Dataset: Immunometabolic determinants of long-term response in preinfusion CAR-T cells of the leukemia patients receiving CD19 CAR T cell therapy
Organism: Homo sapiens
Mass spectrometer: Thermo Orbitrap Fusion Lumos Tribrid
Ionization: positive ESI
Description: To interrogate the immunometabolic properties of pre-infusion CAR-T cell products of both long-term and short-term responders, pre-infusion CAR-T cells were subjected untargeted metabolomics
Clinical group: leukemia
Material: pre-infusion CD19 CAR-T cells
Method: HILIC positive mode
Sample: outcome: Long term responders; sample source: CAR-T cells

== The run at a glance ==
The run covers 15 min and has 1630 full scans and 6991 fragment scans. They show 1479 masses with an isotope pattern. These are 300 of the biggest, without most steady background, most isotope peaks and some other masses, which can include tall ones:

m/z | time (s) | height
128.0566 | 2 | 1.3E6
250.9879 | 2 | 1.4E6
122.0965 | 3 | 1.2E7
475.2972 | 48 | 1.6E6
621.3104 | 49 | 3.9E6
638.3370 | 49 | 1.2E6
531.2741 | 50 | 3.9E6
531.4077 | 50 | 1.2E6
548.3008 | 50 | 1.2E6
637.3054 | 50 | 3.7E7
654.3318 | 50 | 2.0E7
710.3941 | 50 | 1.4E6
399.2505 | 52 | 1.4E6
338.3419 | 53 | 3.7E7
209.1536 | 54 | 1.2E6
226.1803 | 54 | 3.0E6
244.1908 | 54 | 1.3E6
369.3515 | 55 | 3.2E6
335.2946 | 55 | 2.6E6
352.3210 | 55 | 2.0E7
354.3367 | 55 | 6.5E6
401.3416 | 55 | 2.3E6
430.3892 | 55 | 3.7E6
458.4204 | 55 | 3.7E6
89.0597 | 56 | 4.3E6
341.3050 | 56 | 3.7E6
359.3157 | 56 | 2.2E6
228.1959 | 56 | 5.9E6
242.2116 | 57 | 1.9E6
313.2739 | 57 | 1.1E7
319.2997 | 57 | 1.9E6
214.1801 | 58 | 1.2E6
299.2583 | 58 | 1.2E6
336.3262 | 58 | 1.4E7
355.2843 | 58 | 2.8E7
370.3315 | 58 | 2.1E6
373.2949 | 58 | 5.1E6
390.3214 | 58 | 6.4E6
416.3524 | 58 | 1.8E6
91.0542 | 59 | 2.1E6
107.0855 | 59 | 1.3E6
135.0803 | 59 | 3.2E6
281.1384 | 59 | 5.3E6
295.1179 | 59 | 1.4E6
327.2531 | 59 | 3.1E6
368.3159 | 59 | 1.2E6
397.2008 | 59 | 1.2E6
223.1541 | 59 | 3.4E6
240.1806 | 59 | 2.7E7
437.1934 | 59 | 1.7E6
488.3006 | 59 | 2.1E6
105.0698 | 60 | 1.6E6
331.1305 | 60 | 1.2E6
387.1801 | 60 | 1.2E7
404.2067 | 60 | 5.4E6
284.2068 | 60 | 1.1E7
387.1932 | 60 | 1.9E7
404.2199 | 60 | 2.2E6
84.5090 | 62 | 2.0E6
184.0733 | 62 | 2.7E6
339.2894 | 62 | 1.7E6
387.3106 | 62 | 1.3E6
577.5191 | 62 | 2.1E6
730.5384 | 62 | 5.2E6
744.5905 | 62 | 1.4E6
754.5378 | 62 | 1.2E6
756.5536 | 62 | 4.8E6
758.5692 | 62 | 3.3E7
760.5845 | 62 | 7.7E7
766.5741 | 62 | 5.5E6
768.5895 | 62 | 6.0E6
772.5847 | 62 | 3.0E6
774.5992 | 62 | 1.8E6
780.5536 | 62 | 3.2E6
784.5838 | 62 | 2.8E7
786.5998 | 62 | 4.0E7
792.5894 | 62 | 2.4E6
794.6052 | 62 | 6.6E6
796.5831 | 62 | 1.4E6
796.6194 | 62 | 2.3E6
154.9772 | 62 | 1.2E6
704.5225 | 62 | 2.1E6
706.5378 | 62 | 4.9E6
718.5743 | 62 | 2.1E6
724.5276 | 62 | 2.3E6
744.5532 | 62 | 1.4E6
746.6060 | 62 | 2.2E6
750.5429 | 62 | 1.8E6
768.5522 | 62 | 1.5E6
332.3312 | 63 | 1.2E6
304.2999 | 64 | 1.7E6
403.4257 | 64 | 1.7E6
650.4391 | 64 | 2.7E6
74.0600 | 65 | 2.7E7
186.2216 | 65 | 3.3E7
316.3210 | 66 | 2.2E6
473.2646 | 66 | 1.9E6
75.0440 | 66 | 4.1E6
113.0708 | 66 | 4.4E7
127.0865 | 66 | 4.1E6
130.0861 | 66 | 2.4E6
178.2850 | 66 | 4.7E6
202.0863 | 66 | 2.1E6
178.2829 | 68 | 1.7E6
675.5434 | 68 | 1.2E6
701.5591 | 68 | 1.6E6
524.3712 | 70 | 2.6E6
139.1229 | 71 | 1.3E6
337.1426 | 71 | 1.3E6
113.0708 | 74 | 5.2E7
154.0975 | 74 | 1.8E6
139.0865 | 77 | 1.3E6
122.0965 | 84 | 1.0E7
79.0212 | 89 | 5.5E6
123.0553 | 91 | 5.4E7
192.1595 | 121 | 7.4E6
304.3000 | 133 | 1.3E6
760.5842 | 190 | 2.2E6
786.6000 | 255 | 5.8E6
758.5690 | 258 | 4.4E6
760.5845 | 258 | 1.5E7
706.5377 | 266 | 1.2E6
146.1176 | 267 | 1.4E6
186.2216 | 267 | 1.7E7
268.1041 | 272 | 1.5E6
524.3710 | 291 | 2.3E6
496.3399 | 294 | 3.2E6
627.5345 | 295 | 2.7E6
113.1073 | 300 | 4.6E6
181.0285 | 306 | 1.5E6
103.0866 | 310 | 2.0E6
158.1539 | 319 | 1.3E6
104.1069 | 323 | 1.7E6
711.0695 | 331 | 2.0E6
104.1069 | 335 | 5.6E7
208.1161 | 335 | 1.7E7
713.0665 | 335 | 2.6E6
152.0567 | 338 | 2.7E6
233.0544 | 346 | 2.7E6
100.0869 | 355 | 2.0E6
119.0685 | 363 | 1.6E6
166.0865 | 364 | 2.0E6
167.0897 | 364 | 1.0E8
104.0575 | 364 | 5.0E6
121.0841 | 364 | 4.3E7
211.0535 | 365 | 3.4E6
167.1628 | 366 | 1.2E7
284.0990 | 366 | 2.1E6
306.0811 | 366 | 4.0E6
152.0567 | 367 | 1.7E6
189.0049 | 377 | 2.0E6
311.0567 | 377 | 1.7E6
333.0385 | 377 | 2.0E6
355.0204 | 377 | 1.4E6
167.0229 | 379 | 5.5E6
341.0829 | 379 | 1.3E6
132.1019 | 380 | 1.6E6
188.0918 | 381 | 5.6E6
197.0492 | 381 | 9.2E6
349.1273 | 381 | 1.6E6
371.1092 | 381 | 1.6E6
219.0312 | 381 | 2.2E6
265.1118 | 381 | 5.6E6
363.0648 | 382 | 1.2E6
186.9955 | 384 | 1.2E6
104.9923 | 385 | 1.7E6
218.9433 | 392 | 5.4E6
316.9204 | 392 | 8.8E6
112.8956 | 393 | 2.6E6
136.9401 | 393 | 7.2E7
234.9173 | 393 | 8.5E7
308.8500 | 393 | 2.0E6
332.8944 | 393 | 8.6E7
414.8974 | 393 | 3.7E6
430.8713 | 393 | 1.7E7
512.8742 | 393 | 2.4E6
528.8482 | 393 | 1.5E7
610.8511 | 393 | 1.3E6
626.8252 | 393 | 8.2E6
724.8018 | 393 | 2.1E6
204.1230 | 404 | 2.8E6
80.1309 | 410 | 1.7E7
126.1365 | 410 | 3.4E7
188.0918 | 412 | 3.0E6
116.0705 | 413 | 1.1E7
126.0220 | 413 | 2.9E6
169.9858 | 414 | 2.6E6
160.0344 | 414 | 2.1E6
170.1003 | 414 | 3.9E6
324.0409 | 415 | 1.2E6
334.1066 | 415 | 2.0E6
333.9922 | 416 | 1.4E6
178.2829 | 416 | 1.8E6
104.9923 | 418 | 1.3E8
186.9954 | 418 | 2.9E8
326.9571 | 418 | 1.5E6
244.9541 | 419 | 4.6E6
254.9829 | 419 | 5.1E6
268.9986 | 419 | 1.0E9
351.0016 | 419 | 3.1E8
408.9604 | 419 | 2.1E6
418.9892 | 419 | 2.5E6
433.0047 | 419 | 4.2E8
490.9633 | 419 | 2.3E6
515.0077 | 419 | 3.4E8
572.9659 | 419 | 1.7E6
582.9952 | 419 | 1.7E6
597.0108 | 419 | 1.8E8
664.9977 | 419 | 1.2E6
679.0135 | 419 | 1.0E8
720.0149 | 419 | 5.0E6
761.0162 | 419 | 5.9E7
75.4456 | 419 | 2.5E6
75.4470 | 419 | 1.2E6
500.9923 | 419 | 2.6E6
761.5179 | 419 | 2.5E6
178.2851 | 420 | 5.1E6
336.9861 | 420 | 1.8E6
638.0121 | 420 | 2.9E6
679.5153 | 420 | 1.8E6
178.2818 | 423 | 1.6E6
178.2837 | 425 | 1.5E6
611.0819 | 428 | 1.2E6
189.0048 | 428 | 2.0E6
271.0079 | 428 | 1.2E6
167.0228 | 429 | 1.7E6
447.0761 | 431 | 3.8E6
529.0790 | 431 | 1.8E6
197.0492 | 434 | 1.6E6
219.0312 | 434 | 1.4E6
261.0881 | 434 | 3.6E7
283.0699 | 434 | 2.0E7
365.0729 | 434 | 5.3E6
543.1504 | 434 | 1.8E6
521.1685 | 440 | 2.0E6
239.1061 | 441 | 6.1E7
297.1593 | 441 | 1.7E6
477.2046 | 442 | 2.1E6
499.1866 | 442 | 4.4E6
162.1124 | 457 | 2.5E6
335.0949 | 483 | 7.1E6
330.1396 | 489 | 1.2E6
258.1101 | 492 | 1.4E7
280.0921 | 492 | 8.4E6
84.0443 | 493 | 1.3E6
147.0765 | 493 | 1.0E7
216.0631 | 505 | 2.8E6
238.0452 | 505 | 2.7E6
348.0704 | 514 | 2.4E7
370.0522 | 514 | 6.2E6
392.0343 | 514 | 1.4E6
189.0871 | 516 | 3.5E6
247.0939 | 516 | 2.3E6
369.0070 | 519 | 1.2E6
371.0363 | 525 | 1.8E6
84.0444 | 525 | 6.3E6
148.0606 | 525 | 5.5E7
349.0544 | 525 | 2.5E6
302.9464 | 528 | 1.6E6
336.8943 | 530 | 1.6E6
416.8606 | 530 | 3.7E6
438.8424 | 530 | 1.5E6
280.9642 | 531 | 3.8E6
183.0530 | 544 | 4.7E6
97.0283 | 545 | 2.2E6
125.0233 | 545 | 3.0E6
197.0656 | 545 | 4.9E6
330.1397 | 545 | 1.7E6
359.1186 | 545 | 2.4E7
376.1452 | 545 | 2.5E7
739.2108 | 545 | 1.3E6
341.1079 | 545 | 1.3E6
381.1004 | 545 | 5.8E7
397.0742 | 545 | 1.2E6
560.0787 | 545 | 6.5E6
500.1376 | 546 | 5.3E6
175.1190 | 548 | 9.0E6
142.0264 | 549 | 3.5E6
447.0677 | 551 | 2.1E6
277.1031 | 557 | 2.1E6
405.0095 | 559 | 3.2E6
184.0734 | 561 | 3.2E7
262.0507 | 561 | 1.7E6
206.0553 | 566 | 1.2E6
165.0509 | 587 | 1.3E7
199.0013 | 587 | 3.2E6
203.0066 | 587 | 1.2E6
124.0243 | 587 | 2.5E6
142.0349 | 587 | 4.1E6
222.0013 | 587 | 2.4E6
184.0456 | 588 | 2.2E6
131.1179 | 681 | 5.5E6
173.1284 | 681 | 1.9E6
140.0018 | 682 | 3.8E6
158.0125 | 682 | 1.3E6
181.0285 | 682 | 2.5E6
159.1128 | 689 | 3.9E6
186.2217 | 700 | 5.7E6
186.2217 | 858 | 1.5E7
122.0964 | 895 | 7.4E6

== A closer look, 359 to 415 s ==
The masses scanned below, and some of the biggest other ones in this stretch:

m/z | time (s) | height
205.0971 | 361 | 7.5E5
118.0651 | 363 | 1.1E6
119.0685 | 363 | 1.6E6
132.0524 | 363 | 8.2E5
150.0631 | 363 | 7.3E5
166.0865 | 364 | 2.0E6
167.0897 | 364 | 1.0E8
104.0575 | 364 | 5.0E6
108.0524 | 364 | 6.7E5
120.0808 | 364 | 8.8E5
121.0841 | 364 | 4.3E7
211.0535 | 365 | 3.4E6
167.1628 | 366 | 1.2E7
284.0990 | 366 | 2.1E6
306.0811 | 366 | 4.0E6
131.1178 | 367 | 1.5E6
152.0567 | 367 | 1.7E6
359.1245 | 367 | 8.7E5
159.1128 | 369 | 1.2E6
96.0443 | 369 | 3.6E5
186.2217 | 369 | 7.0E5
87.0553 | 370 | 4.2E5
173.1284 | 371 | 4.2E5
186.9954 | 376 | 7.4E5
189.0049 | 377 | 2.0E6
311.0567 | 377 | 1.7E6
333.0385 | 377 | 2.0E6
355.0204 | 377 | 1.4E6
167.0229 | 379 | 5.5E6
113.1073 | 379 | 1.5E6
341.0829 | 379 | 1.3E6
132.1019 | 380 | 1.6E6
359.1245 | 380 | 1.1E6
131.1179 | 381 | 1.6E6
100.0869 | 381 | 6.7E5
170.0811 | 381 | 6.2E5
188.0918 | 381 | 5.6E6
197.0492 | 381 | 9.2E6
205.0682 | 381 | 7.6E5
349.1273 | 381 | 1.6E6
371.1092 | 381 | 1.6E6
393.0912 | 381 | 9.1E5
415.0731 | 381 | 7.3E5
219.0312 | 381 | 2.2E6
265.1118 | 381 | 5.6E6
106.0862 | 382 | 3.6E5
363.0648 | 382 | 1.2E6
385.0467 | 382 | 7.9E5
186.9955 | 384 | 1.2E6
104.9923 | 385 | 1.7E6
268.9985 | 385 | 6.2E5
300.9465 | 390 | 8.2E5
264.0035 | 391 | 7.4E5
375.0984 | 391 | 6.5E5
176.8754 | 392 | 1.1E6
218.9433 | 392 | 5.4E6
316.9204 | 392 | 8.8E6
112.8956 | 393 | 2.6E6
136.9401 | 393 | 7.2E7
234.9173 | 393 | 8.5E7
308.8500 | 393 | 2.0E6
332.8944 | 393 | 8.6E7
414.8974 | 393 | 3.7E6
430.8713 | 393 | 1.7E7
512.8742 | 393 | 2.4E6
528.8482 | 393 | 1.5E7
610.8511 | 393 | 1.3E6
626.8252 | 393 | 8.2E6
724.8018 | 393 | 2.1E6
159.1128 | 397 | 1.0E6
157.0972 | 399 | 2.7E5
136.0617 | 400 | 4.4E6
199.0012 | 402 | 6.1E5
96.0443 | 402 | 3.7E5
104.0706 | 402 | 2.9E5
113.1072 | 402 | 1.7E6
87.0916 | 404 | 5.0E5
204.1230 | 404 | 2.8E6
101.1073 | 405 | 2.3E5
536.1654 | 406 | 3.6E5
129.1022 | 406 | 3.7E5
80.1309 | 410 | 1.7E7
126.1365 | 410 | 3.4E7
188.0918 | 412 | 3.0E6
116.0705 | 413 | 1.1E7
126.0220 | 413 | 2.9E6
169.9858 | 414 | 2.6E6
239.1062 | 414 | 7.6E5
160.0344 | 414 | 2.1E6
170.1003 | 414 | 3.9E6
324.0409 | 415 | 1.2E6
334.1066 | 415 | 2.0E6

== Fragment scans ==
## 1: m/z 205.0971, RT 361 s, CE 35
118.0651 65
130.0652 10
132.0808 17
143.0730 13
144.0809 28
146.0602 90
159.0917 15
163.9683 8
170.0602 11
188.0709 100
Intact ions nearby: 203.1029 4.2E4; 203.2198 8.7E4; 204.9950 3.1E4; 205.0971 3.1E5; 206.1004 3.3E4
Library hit: Tryptophan; C11H12N2O2; [M+H]+; NC(Cc1c[nH]c2ccccc12)C(=O)O. Stereochemistry is not determined. Belongs to Organoheterocyclic compounds / Indoles and derivatives.
Peak assignments:
188.0709 = C11H10NO2+ loss of NH3
170.0602 = C11H8NO+ loss of H2O + NH3
159.0917 = C10H11N2+ tryptophan immonium
146.0602 = C9H8NO+ loss of C2H5NO
144.0809 = C10H10N+ loss of CH3NO2
143.0730 = C10H9N+•
132.0808 = C9H10N+ loss of C2H3NO2
130.0652 = C9H8N+ indolylmethyl (quinolinium)
118.0651 = C8H8N+ loss of C3H5NO2

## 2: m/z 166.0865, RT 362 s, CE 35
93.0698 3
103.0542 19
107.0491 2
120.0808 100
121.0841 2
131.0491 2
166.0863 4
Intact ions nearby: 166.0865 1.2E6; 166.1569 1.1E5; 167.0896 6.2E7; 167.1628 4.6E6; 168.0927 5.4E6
Neutral formula C9H11NO2 ([M+H]+); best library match Phenylalanine, SMILES NC(Cc1ccccc1)C(=O)O. Belongs to Carboxylic acids and derivatives.
Peak assignments:
166.0863 = precursor
131.0491 = C9H7O+ loss of H2O + NH3
120.0808 = C8H10N+ loss of CH2O2
107.0491 = C7H7O+ loss of C2H5NO
103.0542 = C8H7+ loss of CH5NO2
93.0698 = C7H9+ loss of C2H3NO2

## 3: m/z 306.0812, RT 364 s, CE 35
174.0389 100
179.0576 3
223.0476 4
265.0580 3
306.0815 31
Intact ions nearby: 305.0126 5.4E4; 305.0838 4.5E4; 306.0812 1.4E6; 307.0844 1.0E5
Ion C10H13N5NaO5+, likely [M+Na]+ of C10H13N5O5; structure open. Class: Purine nucleosides. Another ion of the same compound would help confirm this.
Peak assignments:
306.0815 = precursor
174.0389 = C5H5N5NaO+

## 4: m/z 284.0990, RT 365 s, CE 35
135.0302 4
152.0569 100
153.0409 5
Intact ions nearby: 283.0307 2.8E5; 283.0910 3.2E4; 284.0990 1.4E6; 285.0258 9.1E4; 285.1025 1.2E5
Appears at about the same time as scan 3, and the two masses fit one molecule, C10H13N5O5, as [M+Na]+ there and [M+H]+ here. So this ion is probably C10H14N5O5+.
Candidates for C10H13N5O5 [M+H]+, with the chance of each:
0.35 Guanosine, Nc1nc2c(ncn2C2OC(CO)C(O)C2O)c(=O)[nH]1
0.65 other
Peak assignments:
153.0409 = C5H5N4O2+
152.0569 = C5H6N5O+
135.0302 = C5H3N4O+

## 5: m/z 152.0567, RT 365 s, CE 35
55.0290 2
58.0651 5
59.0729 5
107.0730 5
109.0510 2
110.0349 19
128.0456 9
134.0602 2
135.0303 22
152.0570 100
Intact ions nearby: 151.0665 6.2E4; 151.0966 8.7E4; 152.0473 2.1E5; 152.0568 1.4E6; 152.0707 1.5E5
Composition C5H6N5O+; not identified further. Class: Imidazopyrimidines.
Peak assignments:
152.0570 = precursor
135.0303 = C5H3N4O+ loss of NH3
110.0349 = C4H4N3O+ loss of CH2N2
109.0510 = C4H5N4+ loss of HNCO
55.0290 = C2H3N2+ loss of C3H3N3O

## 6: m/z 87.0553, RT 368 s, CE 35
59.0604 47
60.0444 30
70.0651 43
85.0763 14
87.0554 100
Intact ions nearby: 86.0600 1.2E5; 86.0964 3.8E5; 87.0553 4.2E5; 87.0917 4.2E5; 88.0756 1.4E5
Ion C3H7N2O+, likely [M+H]+ of C3H6N2O; structure open. Class: Carboxylic acids and derivatives.
Candidates for C3H6N2O [M+H]+, with the chance of each:
0.29 N-methanimidoyl-N-methylformamide, CN(C=N)C=O
0.07 3-aminoazetidin-2-one, NC1CNC1=O
0.05 N-(methyliminomethyl)formamide, CN=CNC=O
0.59 other
Peak assignments:
87.0554 = precursor
60.0444 = C2H6NO+ loss of HCN
59.0604 = C2H7N2+ loss of CO

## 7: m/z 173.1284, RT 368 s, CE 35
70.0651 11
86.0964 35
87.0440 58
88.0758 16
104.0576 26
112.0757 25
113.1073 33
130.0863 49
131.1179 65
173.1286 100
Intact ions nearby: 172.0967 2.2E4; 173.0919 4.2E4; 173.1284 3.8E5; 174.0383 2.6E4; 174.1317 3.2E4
Ion C8H17N2O2+, likely [M+H]+ of C8H16N2O2; structure open.
Candidates for C8H16N2O2 [M+H]+, with the chance of each:
0.28 1-[4-(2-hydroxyethyl)piperazin-1-yl]ethanone, CC(=O)N1CCN(CCO)CC1
0.72 other
Peak assignments:
173.1286 = precursor
131.1179 = C6H15N2O+ loss of C2H2O
130.0863 = C6H12NO2+ loss of C2H5N
113.1073 = C6H13N2+ loss of C2H4O2
112.0757 = C6H10NO+ loss of C2H7NO
88.0758 = C4H10NO+ loss of C4H7NO
87.0440 = C4H7O2+ loss of C4H10N2
86.0964 = C5H12N+ loss of C3H5NO2
70.0651 = C4H8N+

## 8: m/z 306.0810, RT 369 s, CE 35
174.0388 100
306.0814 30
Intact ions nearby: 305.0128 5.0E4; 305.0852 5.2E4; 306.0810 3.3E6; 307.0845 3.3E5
Ion C10H13N5NaO5+, likely [M+Na]+ of C10H13N5O5; structure open. Class: Purine nucleosides. Another ion of the same compound would help confirm this.
Peak assignments:
306.0814 = precursor
174.0388 = C5H5N5NaO+

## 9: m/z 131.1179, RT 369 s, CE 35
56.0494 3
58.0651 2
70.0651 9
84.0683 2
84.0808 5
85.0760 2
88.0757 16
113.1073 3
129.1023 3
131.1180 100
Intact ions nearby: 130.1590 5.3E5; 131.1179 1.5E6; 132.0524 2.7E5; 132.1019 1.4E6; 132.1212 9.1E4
[M+H]+ of C6H14N2O. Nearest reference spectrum 1-Piperazineethanol, OCCN1CCNCC1; the fit is partial, so an isomer is as likely.
Peak assignments:
131.1180 = precursor
113.1073 = C6H13N2+ loss of H2O
88.0757 = C4H10NO+ loss of C2H5N
84.0808 = C5H10N+ loss of CH5NO
70.0651 = C4H8N+ loss of C2H7NO
58.0651 = C3H8N+ loss of C3H7NO
56.0494 = C3H6N+ loss of C3H9NO

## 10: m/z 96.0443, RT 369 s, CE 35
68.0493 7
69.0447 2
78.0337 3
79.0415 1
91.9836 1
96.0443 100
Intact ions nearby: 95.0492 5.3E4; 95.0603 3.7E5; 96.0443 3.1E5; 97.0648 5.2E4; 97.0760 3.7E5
Ion C5H6NO+, likely [M+H]+ of C5H5NO; structure open.
Candidates for C5H5NO [M+H]+, with the chance of each:
0.30 3-hydroxypyridine, Oc1cccnc1
0.11 2-Pyridone, O=c1cccc[nH]1
0.10 4-Pyridinol, O=c1cc[nH]cc1
0.49 other
Peak assignments:
96.0443 = precursor
79.0415 = C5H5N+•
78.0337 = C5H4N+ loss of H2O
68.0493 = C4H6N+ loss of CO

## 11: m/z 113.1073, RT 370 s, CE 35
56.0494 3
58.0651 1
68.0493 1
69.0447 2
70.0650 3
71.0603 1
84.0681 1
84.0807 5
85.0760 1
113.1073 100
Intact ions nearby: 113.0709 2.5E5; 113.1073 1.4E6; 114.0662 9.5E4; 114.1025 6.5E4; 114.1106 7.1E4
[M+H]+ of C6H12N2. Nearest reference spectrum 1,4-Diazabicyclo[2.2.2]octane, C1CN2CCN1CC2; the fit is partial, so an isomer is as likely. Class: Organoheterocyclic compounds > Diazinanes.
Peak assignments:
113.1073 = precursor
84.0807 = C5H10N+ loss of CH3N
70.0650 = C4H8N+ loss of C2H5N
58.0651 = C3H8N+ loss of C3H5N
56.0494 = C3H6N+ loss of C3H7N

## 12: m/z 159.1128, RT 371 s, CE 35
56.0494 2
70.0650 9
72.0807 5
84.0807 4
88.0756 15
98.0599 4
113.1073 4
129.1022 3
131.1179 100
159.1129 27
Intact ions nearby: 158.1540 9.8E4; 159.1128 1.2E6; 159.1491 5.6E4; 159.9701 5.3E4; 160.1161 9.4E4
Composition C7H15N2O2+; not identified further. Class: Diazinanes.
Peak assignments:
159.1129 = precursor
131.1179 = C6H15N2O+ loss of CO
113.1073 = C6H13N2+ loss of CH2O2
98.0599 = C5H8NO+ loss of C2H7NO
88.0756 = C4H10NO+ loss of C3H5NO
72.0807 = C4H10N+ loss of C3H5NO2
70.0650 = C4H8N+ loss of C3H7NO2

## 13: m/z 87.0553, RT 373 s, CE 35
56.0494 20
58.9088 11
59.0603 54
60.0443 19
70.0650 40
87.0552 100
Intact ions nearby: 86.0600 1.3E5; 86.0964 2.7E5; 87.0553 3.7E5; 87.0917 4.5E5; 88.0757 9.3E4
Ion C3H7N2O+, likely [M+H]+ of C3H6N2O; structure open. Class: Carboxylic acids and derivatives.
Candidates for C3H6N2O [M+H]+, with the chance of each:
0.29 N-methanimidoyl-N-methylformamide, CN(C=N)C=O
0.07 3-aminoazetidin-2-one, NC1CNC1=O
0.05 N-(methyliminomethyl)formamide, CN=CNC=O
0.59 other
Peak assignments:
87.0552 = precursor
60.0443 = C2H6NO+ loss of HCN
59.0603 = C2H7N2+ loss of CO

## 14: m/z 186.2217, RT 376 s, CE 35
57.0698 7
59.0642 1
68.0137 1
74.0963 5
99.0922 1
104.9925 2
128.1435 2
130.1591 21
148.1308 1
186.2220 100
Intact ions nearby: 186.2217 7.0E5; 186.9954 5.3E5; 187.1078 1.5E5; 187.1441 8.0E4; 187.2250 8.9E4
Composition C12H28N+; not identified further. Class: Organonitrogen compounds.
Peak assignments:
186.2220 = precursor
130.1591 = C8H20N+ loss of C4H8
128.1435 = C8H18N+ loss of C4H10
74.0963 = C4H12N+
57.0698 = C4H9+

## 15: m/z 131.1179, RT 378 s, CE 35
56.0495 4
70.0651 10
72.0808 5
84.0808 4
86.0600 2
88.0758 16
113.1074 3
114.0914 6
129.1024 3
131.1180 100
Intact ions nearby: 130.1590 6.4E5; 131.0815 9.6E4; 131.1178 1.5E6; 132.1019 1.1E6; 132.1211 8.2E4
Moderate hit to 1-Piperazineethanol, C1CN(CCO)CCN1; C6H14N2O as [M+H]+. The formula is firmer than the structure.
Peak assignments:
131.1180 = precursor
113.1074 = C6H13N2+ loss of H2O
88.0758 = C4H10NO+ loss of C2H5N
84.0808 = C5H10N+ loss of CH5NO
70.0651 = C4H8N+ loss of C2H7NO
56.0495 = C3H6N+ loss of C3H9NO

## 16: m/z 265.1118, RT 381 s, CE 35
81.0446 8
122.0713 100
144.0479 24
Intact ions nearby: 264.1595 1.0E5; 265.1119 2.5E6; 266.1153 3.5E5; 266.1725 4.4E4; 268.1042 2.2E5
Composition C12H17N4OS+; not identified further. Class: Diazines.
Peak assignments:
144.0479 = C6H10NOS+
122.0713 = C6H8N3+
81.0446 = C4H5N2+

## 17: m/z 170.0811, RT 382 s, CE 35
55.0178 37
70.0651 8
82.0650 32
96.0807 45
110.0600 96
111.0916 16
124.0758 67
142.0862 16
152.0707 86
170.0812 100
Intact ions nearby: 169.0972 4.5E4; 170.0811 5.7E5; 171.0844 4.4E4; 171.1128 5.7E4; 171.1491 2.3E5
Composition C8H12NO3+; not identified further.
Peak assignments:
170.0812 = precursor
152.0707 = C8H10NO2+ loss of H2O
142.0862 = C7H12NO2+ loss of CO
124.0758 = C7H10NO+ loss of CH2O2
110.0600 = C6H8NO+ loss of C2H4O2
96.0807 = C6H10N+ loss of C2H2O3
82.0650 = C5H8N+ loss of C3H4O3
70.0651 = C4H8N+
55.0178 = C3H3O+

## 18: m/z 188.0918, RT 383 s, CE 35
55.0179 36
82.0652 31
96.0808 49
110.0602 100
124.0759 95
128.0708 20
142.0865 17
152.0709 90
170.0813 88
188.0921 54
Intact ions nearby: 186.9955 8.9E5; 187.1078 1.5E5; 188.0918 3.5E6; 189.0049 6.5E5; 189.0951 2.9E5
Ion C8H14NO4+, likely [M+H]+ of C8H13NO4; structure open.
Candidates for C8H13NO4 [M+H]+, with the chance of each:
0.11 N=C(CCCC(=O)O)CCC(=O)O (in silico)
0.89 other
Peak assignments:
188.0921 = precursor
170.0813 = C8H12NO3+ loss of H2O
152.0709 = C8H10NO2+ loss of 2 H2O
142.0865 = C7H12NO2+ loss of CH2O2
128.0708 = C6H10NO2+ loss of C2H4O2
124.0759 = C7H10NO+ loss of CH2O2 + H2O
110.0602 = C6H8NO+ loss of C2H6O3
96.0808 = C6H10N+ loss of C2H4O4
82.0652 = C5H8N+
55.0179 = C3H3O+

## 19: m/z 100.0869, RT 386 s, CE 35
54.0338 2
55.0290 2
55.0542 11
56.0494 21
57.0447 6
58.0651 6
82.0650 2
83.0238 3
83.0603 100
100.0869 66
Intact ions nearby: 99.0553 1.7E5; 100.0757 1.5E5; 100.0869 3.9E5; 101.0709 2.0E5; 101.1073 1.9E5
Ion C4H10N3+, likely [M+H]+ of C4H9N3; structure open.
Peak assignments:
100.0869 = precursor
83.0603 = C4H7N2+ loss of NH3
58.0651 = C3H8N+ loss of CH2N2
57.0447 = C2H5N2+ loss of C2H5N
56.0494 = C3H6N+ loss of CH4N2

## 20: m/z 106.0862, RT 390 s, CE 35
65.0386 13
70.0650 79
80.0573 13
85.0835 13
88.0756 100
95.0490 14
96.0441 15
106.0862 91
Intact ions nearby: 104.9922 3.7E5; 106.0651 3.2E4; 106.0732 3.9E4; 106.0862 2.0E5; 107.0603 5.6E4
C4H11NO2, seen as [M+H]+; assigned to Diethanolamine, OCCNCCO. Class: Organonitrogen compounds.
Candidates for C4H11NO2 [M+H]+, with the chance of each:
0.91 Diethanolamine, OCCNCCO
0.09 other
Peak assignments:
106.0862 = precursor
88.0756 = C4H10NO+ loss of H2O
70.0650 = C4H8N+ loss of 2 H2O

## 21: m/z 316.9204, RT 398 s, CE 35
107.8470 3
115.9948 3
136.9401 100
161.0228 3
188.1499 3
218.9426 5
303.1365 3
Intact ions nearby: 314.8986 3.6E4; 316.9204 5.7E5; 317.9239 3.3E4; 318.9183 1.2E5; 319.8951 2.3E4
Likely inorganic or metal-containing ion.

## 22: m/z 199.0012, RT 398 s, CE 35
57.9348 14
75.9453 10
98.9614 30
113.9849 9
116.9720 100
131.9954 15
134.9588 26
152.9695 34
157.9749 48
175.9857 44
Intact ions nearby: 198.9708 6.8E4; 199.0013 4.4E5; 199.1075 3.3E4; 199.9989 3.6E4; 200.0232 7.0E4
Likely inorganic or metal-containing ion.

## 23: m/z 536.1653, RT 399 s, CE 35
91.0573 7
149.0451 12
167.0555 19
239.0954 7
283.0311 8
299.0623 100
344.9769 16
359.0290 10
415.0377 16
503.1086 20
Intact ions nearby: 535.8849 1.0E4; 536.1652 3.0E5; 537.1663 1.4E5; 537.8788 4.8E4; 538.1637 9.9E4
Likely siloxane background ion.

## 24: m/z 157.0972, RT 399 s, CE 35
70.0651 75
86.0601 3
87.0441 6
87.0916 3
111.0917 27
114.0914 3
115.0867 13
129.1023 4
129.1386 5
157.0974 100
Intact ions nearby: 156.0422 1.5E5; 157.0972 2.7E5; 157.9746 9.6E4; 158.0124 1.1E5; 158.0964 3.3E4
Ion C7H13N2O2+, likely [M+H]+ of C7H12N2O2; structure open. Class: Carboxylic acids and derivatives.
Candidates for C7H12N2O2 [M+H]+, with the chance of each:
0.17 4-Homoectoine, CC1=NCCCC(C(=O)O)N1
0.83 other
Peak assignments:
157.0974 = precursor
129.1023 = C6H13N2O+ loss of CO
115.0867 = C5H11N2O+ loss of C2H2O
111.0917 = C6H11N2+ loss of CH2O2
87.0916 = C4H11N2+ loss of C3H2O2
87.0441 = C4H7O2+ loss of C3H6N2
86.0601 = C4H8NO+ loss of C3H5NO
70.0651 = C4H8N+ loss of C3H5NO2

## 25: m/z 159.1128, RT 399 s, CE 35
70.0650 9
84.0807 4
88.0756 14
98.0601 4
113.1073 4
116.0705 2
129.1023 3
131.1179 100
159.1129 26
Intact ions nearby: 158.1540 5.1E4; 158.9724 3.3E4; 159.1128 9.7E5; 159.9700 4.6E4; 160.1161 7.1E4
[M+H]+ of C7H14N2O2, probably 4-(2-hydroxyethyl)piperazine-1-carbaldehyde, O=CN1CCN(CCO)CC1. Class: Diazinanes.
Candidates for C7H14N2O2 [M+H]+, with the chance of each:
0.74 4-(2-hydroxyethyl)piperazine-1-carbaldehyde, O=CN1CCN(CCO)CC1
0.03 1-(2-hydroxyethyl)-3-methylpiperazin-2-one, CC1NCCN(CCO)C1=O
0.23 other
Peak assignments:
159.1129 = precursor
131.1179 = C6H15N2O+ loss of CO
113.1073 = C6H13N2+ loss of CH2O2
88.0756 = C4H10NO+ loss of C3H5NO
70.0650 = C4H8N+ loss of C3H7NO2

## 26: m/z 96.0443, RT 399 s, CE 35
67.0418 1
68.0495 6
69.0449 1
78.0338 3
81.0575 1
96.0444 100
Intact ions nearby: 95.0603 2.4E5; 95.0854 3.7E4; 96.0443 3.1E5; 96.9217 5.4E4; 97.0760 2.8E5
Ion C5H6NO+, likely [M+H]+ of C5H5NO; structure open. A better scan would help confirm this.
Candidates for C5H5NO [M+H]+, with the chance of each:
0.28 3-hydroxypyridine, Oc1cccnc1
0.10 2-Pyridone, O=c1cccc[nH]1
0.09 4-Pyridinol, O=c1cc[nH]cc1
0.53 other
Peak assignments:
96.0444 = precursor
78.0338 = C5H4N+ loss of H2O
68.0495 = C4H6N+ loss of CO

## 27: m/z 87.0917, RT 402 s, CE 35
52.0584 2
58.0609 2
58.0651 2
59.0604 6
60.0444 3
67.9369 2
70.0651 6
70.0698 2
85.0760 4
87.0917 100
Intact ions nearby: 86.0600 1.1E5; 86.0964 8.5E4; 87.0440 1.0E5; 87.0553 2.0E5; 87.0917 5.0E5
Tentatively Piperazine, C1CNCCN1 or a related isomer (C4H10N2, [M+H]+).
Candidates for C4H10N2 [M+H]+, with the chance of each:
0.45 Piperazine, C1CNCCN1
0.55 other
Peak assignments:
87.0917 = precursor
70.0651 = C4H8N+ loss of NH3
59.0604 = C2H7N2+ loss of C2H4
58.0651 = C3H8N+ loss of CH3N

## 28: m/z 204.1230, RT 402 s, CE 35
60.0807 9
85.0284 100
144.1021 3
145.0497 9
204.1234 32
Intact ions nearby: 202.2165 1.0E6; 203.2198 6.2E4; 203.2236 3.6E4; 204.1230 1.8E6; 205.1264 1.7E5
Acetylcarnitine, C9H17NO4, [M+H]+, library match (level 2). SMILES O(C(C)=O)C(CC(=O)[O-])C[N+](C)(C)C Lipid shorthand: CAR 2:0. Compound class: Fatty Acyls.
Peak assignments:
204.1234 = precursor
145.0497 = C6H9O4+ loss of C3H9N
144.1021 = C7H14NO2+ loss of C2H4O2
85.0284 = C4H5O2+ acylcarnitine marker
60.0807 = C3H10N+ protonated trimethylamine

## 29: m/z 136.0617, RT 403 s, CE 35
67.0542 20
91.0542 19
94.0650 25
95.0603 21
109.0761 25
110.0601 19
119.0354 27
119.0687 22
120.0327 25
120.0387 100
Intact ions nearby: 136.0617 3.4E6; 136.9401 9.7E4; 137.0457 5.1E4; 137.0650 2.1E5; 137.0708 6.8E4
Composition C5H6N5+; not identified further. Some main peaks are unassigned, so the spectrum may be mixed.

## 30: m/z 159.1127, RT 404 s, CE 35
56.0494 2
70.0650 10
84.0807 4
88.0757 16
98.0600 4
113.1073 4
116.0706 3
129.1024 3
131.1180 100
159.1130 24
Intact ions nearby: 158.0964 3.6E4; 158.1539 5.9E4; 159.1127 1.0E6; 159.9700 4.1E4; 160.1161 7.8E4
[M+H]+ of C7H14N2O2, probably 4-(2-hydroxyethyl)piperazine-1-carbaldehyde, O=CN1CCN(CCO)CC1. Class: Diazinanes.
Candidates for C7H14N2O2 [M+H]+, with the chance of each:
0.74 4-(2-hydroxyethyl)piperazine-1-carbaldehyde, O=CN1CCN(CCO)CC1
0.03 1-(2-hydroxyethyl)-3-methylpiperazin-2-one, CC1NCCN(CCO)C1=O
0.23 other
Peak assignments:
159.1130 = precursor
131.1180 = C6H15N2O+ loss of CO
113.1073 = C6H13N2+ loss of CH2O2
98.0600 = C5H8NO+ loss of C2H7NO
88.0757 = C4H10NO+ loss of C3H5NO
70.0650 = C4H8N+ loss of C3H7NO2

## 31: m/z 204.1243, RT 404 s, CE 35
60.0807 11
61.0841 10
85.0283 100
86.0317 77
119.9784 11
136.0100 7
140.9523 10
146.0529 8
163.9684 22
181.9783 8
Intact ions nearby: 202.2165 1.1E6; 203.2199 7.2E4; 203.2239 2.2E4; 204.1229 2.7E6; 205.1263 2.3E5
Ion formula probably C9H18NO4+.
Candidates for C9H18NO4 [M]+, with the chance of each:
0.36 Acetylcarnitine, CC(=O)OC(CC(=O)O)C[N+](C)(C)C
0.64 other
Peak assignments:
85.0283 = C4H5O2+
60.0807 = C3H10N+

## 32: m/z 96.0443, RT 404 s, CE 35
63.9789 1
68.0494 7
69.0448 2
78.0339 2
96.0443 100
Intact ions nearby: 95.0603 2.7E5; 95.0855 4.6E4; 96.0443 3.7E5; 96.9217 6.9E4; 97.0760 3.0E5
Ion C5H6NO+, likely [M+H]+ of C5H5NO; structure open. A better scan would help confirm this.
Candidates for C5H5NO [M+H]+, with the chance of each:
0.21 3-hydroxypyridine, Oc1cccnc1
0.05 4-Pyridinol, O=c1cc[nH]cc1
0.03 2-Pyridone, O=c1cccc[nH]1
0.71 other
Peak assignments:
96.0443 = precursor
78.0339 = C5H4N+ loss of H2O
68.0494 = C4H6N+ loss of CO

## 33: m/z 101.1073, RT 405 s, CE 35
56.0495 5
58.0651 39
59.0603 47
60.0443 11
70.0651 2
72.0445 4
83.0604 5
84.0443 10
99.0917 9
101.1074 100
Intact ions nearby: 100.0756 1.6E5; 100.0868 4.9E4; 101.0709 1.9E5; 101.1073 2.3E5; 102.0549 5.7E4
Ion C5H13N2+, likely [M+H]+ of C5H12N2; structure open.
Candidates for C5H12N2 [M+H]+, with the chance of each:
0.19 N-Methylpiperazine, CN1CCNCC1
0.06 1,4-Diazacycloheptane, C1CNCCNC1
0.75 other
Peak assignments:
101.1074 = precursor
70.0651 = C4H8N+ loss of CH5N
59.0603 = C2H7N2+ loss of C3H6
58.0651 = C3H8N+ loss of C2H5N
56.0495 = C3H6N+ loss of C2H7N

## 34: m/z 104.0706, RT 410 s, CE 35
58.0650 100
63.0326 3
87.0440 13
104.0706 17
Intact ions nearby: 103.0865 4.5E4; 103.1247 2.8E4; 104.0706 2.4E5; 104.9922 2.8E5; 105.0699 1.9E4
Composition C4H10NO2+; not identified further. Class: Carboxylic acids and derivatives.
Peak assignments:
104.0706 = precursor
87.0440 = C4H7O2+ loss of NH3
58.0650 = C3H8N+ loss of CH2O2

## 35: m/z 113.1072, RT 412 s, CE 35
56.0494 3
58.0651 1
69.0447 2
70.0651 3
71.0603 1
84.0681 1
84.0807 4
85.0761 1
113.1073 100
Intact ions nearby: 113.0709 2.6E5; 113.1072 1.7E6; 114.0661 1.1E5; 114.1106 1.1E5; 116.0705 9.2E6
Neutral formula C6H12N2 ([M+H]+); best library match 1,4-Diazabicyclo[2.2.2]octane, SMILES C1CN2CCN1CC2. Isomers are not excluded. (Organoheterocyclic compounds > Diazinanes).
Peak assignments:
113.1073 = precursor
84.0807 = C5H10N+ loss of CH3N
70.0651 = C4H8N+ loss of C2H5N
58.0651 = C3H8N+ loss of C3H5N
56.0494 = C3H6N+ loss of C3H7N

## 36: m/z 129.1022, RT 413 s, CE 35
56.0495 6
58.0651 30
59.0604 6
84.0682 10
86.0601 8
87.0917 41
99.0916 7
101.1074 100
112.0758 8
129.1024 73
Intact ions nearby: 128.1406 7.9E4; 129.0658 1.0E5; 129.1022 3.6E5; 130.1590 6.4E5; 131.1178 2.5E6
Ion C6H13N2O+, likely [M+H]+ of C6H12N2O; structure open.
Candidates for C6H12N2O [M+H]+, with the chance of each:
0.35 4-methylpiperazine-1-carbaldehyde, CN1CCN(C=O)CC1
0.04 1-Acetylpiperazine, CC(=O)N1CCNCC1
0.61 other
Peak assignments:
129.1024 = precursor
112.0758 = C6H10NO+ loss of NH3
101.1074 = C5H13N2+ loss of CO
99.0916 = C5H11N2+ loss of CH2O
87.0917 = C4H11N2+ loss of C2H2O
86.0601 = C4H8NO+ loss of C2H5N
59.0604 = C2H7N2+ loss of C4H6O
58.0651 = C3H8N+ loss of C3H5NO
56.0495 = C3H6N+ loss of C3H7NO

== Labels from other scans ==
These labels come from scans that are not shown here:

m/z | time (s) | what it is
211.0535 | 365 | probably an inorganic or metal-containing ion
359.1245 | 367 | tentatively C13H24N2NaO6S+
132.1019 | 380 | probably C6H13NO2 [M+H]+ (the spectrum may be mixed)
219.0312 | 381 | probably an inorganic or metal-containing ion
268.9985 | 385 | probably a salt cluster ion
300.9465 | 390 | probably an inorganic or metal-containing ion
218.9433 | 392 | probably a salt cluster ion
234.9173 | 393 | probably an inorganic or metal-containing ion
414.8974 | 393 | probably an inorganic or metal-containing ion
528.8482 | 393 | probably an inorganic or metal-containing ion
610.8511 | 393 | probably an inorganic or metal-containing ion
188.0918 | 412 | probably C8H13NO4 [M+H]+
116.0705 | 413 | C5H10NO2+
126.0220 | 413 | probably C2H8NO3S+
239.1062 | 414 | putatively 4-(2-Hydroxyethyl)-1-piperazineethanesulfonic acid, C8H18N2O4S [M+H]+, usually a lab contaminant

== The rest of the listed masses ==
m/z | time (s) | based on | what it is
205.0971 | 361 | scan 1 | putatively Tryptophan, C11H12N2O2 [M+H]+
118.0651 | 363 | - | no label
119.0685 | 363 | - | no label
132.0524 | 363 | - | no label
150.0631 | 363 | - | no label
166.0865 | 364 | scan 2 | putatively Phenylalanine, C9H11NO2 [M+H]+
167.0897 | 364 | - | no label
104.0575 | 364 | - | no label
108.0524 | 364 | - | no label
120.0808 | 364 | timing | probably an in-source fragment of the molecule that gives 166.0865 (putatively Phenylalanine)
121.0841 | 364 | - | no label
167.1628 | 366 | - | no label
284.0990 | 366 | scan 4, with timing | probably [M+H]+ of the molecule that gives 306.0811 (C10H13N5O5)
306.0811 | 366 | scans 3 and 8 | probably C10H13N5O5 [M+Na]+
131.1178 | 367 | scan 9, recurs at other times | tentatively 1-Piperazineethanol or an isomer, C6H14N2O [M+H]+, usually a lab contaminant (perhaps background, or a peak's tail)
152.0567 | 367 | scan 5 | C5H6N5O+
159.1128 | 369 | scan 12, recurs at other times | C7H15N2O2+ (perhaps background, or a peak's tail)
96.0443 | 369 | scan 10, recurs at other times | probably C5H5NO [M+H]+ (perhaps background, or a peak's tail)
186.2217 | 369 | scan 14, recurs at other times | C12H28N+ (perhaps background, or a peak's tail)
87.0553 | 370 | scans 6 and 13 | probably C3H6N2O [M+H]+
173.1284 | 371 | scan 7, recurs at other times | probably C8H16N2O2 [M+H]+ (perhaps background, or a peak's tail)
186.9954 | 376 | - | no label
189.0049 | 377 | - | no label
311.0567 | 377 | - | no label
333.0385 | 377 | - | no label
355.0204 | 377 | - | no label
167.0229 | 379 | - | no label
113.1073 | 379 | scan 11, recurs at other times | tentatively 1,4-Diazabicyclo[2.2.2]octane or an isomer, C6H12N2 [M+H]+, usually a lab contaminant (perhaps background, or a peak's tail)
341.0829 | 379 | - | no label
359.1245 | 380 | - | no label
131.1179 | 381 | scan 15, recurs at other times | tentatively 1-Piperazineethanol or an isomer, C6H14N2O [M+H]+, usually a lab contaminant (perhaps background, or a peak's tail)
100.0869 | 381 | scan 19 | probably C4H9N3 [M+H]+
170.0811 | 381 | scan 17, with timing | probably [M+H-H2O]+ of the molecule that gives 188.0918 (C8H13NO4)
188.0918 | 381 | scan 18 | probably C8H13NO4 [M+H]+
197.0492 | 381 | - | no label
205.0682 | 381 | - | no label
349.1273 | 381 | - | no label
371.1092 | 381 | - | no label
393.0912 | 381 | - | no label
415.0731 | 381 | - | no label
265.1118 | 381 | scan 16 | C12H17N4OS+
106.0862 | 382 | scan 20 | Diethanolamine, C4H11NO2 [M+H]+, usually a lab contaminant
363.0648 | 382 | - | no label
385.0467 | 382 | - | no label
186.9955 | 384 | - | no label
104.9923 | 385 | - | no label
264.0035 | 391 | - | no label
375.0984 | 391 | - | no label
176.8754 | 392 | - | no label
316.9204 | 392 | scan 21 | probably an inorganic or metal-containing ion
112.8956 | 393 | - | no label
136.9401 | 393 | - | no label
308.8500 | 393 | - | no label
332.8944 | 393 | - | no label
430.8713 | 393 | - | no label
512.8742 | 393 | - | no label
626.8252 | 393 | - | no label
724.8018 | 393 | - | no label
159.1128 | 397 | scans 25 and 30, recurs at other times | likely 4-(2-hydroxyethyl)piperazine-1-carbaldehyde, C7H14N2O2 [M+H]+, usually a lab contaminant (perhaps background, or a peak's tail)
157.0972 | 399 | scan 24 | probably C7H12N2O2 [M+H]+
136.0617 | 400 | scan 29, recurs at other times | probably C5H6N5+ (the spectrum may be mixed) (perhaps background, or a peak's tail)
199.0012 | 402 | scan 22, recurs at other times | probably an inorganic or metal-containing ion (perhaps background, or a peak's tail)
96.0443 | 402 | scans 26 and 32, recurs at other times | probably C5H5NO [M+H]+ (perhaps background, or a peak's tail)
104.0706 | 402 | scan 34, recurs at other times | C4H10NO2+ (perhaps background, or a peak's tail)
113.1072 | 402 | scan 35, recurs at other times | putatively 1,4-Diazabicyclo[2.2.2]octane, C6H12N2 [M+H]+, usually a lab contaminant (perhaps background, or a peak's tail)
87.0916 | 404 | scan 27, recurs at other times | tentatively Piperazine or an isomer, C4H10N2 [M+H]+ (perhaps background, or a peak's tail)
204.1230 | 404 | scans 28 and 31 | putatively Acetylcarnitine, C9H17NO4 [M+H]+
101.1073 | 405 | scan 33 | probably C5H12N2 [M+H]+
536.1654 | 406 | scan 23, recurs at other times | probably a siloxane background ion (perhaps background, or a peak's tail)
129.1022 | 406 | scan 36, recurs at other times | probably C6H12N2O [M+H]+ (perhaps background, or a peak's tail)
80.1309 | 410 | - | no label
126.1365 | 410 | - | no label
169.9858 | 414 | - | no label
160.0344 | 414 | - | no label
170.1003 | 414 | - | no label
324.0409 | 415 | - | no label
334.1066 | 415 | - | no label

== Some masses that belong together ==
- At 364 s, 2 masses probably come from one molecule, putatively Phenylalanine (C9H11NO2): 166.0865 [M+H]+ and 120.0808 fragment.
- At 366 s, 2 masses probably come from one molecule, C10H13N5O5: 306.0811 [M+Na]+ and 284.0990 [M+H]+.
- At 381 s, 2 masses probably come from one molecule, C8H13NO4: 188.0918 [M+H]+ and 170.0811 [M+H-H2O]+.